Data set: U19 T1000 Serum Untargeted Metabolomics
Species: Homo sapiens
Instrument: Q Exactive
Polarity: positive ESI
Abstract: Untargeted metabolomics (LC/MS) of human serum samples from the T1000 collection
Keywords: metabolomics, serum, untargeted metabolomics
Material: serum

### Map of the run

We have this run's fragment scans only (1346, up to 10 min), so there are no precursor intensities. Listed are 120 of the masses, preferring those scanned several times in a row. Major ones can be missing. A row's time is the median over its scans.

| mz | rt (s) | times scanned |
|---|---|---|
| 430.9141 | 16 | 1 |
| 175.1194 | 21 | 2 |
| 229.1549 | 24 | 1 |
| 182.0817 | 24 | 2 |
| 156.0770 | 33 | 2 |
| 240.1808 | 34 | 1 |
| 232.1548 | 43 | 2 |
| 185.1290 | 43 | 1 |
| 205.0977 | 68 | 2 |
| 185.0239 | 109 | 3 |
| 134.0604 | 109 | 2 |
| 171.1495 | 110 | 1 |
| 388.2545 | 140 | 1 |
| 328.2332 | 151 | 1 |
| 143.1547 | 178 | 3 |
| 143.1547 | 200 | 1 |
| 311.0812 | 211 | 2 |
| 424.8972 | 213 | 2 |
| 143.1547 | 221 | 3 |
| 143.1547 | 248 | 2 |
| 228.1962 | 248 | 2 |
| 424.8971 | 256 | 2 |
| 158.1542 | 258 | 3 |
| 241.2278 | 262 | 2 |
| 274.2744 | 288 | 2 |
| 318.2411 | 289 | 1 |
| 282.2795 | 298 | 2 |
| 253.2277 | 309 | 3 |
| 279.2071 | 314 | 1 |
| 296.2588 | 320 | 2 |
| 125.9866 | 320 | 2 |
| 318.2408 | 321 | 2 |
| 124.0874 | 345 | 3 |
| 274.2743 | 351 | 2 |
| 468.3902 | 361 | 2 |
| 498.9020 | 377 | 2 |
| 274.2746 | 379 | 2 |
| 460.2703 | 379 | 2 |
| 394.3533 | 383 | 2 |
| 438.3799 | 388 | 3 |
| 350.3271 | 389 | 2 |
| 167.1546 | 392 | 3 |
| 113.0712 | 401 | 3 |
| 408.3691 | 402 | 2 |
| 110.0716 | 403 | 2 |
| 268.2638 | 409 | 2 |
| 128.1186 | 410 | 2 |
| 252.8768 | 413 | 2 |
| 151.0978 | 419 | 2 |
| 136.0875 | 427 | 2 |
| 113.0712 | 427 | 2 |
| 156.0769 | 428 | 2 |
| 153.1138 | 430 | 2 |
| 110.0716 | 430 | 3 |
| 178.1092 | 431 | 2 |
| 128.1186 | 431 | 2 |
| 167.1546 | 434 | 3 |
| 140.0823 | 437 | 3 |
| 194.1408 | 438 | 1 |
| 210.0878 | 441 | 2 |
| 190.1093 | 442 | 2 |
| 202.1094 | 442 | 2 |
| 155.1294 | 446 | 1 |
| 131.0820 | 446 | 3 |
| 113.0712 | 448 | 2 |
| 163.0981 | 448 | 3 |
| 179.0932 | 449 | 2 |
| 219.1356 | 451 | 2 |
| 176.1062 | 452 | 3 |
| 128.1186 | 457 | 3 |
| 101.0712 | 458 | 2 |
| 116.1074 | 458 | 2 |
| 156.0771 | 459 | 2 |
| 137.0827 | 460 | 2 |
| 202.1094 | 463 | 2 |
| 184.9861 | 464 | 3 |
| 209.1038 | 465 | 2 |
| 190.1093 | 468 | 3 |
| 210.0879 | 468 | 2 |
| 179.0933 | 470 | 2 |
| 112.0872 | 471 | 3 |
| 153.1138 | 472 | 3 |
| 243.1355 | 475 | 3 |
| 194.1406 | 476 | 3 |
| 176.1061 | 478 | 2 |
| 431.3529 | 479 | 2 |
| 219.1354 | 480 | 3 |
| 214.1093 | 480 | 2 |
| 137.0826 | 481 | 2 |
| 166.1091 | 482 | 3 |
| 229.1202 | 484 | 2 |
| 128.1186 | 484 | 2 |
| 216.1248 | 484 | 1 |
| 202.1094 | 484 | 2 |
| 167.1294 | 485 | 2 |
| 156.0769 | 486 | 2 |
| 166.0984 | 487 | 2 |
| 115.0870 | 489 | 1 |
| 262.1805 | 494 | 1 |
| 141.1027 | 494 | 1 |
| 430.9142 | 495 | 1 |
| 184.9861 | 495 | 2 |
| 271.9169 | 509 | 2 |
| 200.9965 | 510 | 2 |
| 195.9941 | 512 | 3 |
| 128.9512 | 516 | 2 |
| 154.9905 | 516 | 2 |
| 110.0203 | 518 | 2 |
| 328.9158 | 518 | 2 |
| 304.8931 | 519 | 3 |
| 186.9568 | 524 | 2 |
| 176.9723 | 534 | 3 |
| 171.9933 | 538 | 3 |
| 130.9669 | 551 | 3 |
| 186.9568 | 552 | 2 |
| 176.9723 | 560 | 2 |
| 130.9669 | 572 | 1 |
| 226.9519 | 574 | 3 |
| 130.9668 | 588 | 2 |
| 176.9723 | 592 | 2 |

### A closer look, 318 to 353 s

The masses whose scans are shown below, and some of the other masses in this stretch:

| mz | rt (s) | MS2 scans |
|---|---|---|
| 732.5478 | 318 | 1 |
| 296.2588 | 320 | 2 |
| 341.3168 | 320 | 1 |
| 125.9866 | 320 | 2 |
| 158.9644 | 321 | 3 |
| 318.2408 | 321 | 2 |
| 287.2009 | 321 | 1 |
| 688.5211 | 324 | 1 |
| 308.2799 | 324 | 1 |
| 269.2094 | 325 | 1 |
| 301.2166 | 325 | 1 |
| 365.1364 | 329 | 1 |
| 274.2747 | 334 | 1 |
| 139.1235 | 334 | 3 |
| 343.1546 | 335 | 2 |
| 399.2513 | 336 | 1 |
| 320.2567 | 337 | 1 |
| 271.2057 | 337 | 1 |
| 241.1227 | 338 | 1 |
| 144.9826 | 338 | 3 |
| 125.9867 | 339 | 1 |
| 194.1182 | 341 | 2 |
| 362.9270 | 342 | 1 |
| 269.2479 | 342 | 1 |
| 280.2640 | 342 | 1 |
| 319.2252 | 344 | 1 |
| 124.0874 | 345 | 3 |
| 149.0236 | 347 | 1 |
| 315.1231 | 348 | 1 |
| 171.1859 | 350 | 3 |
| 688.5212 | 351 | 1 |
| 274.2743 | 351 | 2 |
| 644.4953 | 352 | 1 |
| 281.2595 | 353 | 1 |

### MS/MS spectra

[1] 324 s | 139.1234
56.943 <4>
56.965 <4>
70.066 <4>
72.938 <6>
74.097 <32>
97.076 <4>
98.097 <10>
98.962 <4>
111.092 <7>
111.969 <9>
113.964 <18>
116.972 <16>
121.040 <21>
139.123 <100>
Best ion formula, uncertain: C8H15N2+. A better scan would help confirm this.

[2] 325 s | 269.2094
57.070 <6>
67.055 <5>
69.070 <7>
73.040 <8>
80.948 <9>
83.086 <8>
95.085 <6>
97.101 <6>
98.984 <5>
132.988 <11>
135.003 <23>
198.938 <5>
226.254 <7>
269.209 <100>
Composition C14H30NaO3+; not identified further. This ion alone may not settle the call.

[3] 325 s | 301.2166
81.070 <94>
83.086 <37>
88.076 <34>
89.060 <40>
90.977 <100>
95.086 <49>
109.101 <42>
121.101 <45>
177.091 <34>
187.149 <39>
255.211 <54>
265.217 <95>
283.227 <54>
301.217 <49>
Assigned product ions: 255.211 C19H27+, 95.086 C7H11+, 81.070 C6H9+. Ion C20H29O2+, likely [M+H]+ of C20H28O2; structure open.
Candidates for C20H28O2 [M+H]+, with the chance of each: Grandiflorenic acid, C=C1CC23CCC4C(C)(C(=O)O)CCCC4(C)C2=CCC1C3 10%; Villosin, C=C1CCC2C(C)(C)CCCC2(C)C1C=CC1=CCOC1=O 6%; Jolkinolide E, CC1=C2C=C3CCC4C(C)(C)CCCC4(C)C3CC2OC1=O 5%; C=C1CCC2C(C)(C)CCCC2(C)C1C=CC1=CC(=O)OC1 3%; other 76%

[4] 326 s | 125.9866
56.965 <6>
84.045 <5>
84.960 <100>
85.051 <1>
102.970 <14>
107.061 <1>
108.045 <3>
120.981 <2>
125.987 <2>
Likely calcium adduct ion: CaC3H4NO2+.

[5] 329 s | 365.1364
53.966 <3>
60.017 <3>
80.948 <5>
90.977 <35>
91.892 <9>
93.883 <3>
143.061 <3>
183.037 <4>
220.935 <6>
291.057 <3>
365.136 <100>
Composition C20H22NaO5+; not identified further. This ion alone may not settle the call.

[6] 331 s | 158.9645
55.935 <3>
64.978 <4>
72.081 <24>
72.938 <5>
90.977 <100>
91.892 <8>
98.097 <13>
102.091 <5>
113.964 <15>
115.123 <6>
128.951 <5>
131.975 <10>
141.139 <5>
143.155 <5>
Likely salt cluster ion. A better scan would help confirm this.

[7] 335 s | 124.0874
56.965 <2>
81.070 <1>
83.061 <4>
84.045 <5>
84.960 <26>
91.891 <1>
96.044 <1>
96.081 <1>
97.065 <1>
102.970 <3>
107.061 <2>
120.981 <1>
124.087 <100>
Best ion formula, uncertain: C6H10N3+. This spectrum alone may not be enough to confirm it.

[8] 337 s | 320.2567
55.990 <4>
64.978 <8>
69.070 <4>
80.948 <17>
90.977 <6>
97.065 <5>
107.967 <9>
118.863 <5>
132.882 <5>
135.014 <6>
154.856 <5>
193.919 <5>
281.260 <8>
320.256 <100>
Composition C18H35NNaO2+; not identified further. This ion alone may not settle the call.

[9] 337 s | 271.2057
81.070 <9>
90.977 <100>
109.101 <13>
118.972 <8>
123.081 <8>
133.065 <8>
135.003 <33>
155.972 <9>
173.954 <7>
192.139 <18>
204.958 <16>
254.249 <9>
Best ion formula, uncertain: C19H27O+. A better scan would help confirm this. Much of the strong signal is not assigned to this ion.

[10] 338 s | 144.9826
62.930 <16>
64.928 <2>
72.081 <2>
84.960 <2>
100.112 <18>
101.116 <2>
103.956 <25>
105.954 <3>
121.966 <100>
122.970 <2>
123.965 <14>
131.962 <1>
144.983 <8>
Likely inorganic or metal-containing ion.

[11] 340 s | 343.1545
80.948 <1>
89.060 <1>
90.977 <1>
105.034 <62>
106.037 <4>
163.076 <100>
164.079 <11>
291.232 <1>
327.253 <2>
Assigned product ions: 163.076 C10H11O2+, 105.034 C7H5O+. [M+H]+ of C20H22O5; best candidate, uncertain: Di(propylene glycol) dibenzoate, CC(COCC(C)OC(=O)c1ccccc1)OC(=O)c1ccccc1. Likely class: Benzene and substituted derivatives.
Candidates for C20H22O5 [M+H]+, with the chance of each: Di(propylene glycol) dibenzoate, CC(COCC(C)OC(=O)c1ccccc1)OC(=O)c1ccccc1 61%; 2-(2-benzoyloxypropoxy)propyl benzoate, CC(COC(=O)c1ccccc1)OCC(C)OC(=O)c1ccccc1 11%; 3-(3-benzoyloxypropoxy)propyl benzoate, O=C(OCCCOCCCOC(=O)c1ccccc1)c1ccccc1 10%; 2-(1-benzoyloxypropan-2-yloxy)propyl benzoate, CC(COC(=O)c1ccccc1)OC(C)COC(=O)c1ccccc1 9%; other 9%

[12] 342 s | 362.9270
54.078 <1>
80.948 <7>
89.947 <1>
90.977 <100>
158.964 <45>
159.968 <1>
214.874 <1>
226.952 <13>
Likely salt cluster ion.

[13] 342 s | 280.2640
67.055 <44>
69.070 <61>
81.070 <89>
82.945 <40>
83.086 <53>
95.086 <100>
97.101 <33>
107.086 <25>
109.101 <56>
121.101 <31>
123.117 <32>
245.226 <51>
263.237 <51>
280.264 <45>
Assigned ions: 109.101 C8H13+, 95.086 C7H11+, 81.070 C6H9+, 69.070 C5H9+. Composition C18H34NO+; not identified further. Likely class: Fatty Acyls.

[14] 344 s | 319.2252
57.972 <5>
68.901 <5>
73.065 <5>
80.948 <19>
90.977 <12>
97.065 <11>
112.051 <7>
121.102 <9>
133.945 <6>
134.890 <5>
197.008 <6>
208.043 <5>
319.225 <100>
Best ion formula, uncertain: C18H32NaO3+. This ion alone may not settle the call.

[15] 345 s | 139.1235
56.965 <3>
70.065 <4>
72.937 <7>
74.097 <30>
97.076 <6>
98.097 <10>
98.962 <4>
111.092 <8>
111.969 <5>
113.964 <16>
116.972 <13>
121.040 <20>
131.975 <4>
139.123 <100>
Best ion formula, uncertain: C8H15N2+. This spectrum alone may not be enough to confirm it.

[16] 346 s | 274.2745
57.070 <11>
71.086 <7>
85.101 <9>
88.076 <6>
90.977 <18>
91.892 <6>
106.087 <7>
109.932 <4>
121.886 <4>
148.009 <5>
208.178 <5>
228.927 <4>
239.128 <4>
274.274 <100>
Ion C16H36NO2+, likely [M+H]+ of C16H35NO2; structure open.

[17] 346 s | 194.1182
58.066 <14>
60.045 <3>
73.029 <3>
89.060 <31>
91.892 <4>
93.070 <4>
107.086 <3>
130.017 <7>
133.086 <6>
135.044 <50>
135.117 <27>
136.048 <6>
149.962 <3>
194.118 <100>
Best ion formula, uncertain: C11H16NO2+.

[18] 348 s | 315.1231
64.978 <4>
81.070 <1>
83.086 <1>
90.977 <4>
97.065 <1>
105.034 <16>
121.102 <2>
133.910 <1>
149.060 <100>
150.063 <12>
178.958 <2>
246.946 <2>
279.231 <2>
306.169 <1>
[M+H]+ of C18H18O5; best candidate, uncertain: Diethylene glycol dibenzoate, O=C(OCCOCCOC(=O)c1ccccc1)c1ccccc1.
Candidates for C18H18O5 [M+H]+, with the chance of each: Diethylene glycol dibenzoate, O=C(OCCOCCOC(=O)c1ccccc1)c1ccccc1 68%; other 32%

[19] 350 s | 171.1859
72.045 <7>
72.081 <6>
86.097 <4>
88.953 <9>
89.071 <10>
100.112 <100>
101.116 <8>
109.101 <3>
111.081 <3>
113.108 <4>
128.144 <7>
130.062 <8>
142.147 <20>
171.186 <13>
Fragment formulas: 128.144 C8H18N+, 113.108 C6H13N2+, 100.112 C6H14N+, 86.097 C5H12N+, 72.081 C4H10N+. Ion C10H23N2+, likely [M+H]+ of C10H22N2; structure open.

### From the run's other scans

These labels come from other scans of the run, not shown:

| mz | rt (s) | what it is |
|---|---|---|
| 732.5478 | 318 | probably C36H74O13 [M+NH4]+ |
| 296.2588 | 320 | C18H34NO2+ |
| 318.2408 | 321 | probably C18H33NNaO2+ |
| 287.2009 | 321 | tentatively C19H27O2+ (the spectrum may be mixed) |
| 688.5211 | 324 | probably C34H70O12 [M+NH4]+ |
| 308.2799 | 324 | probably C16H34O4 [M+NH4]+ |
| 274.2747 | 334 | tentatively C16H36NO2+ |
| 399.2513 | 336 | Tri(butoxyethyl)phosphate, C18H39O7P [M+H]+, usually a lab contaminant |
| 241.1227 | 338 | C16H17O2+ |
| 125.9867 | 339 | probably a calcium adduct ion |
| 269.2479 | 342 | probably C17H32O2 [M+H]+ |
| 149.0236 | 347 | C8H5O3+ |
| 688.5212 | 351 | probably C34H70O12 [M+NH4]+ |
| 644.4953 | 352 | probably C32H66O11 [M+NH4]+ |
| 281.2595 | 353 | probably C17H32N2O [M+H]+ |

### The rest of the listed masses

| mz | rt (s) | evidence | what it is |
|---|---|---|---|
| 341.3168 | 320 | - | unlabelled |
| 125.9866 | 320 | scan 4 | probably a calcium adduct ion |
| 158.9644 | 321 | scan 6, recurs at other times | probably a salt cluster ion (perhaps background, or a peak's tail) |
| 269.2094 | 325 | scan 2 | probably C14H30NaO3+ |
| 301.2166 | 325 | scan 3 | probably C20H28O2 [M+H]+ |
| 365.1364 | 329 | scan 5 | probably C20H22NaO5+ |
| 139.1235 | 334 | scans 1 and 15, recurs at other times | tentatively C8H15N2+ (perhaps background, or a peak's tail) |
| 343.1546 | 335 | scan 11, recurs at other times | tentatively Di(propylene glycol) dibenzoate, C20H22O5 [M+H]+, usually a lab contaminant (perhaps background, or a peak's tail) |
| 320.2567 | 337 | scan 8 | probably C18H35NNaO2+ |
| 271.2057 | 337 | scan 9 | tentatively C19H27O+ (the spectrum may be mixed) |
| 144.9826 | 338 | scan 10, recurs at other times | probably an inorganic or metal-containing ion (perhaps background, or a peak's tail) |
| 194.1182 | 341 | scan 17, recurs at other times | tentatively C11H16NO2+ (perhaps background, or a peak's tail) |
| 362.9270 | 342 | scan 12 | probably a salt cluster ion |
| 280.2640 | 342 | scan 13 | C18H34NO+ |
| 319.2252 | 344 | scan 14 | tentatively C18H32NaO3+ |
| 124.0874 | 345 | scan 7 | tentatively C6H10N3+ |
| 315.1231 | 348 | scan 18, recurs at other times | tentatively Diethylene glycol dibenzoate, C18H18O5 [M+H]+, usually a lab contaminant (perhaps background, or a peak's tail) |
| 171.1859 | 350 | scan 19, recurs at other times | probably C10H22N2 [M+H]+ (perhaps background, or a peak's tail) |
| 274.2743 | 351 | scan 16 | probably C16H35NO2 [M+H]+ |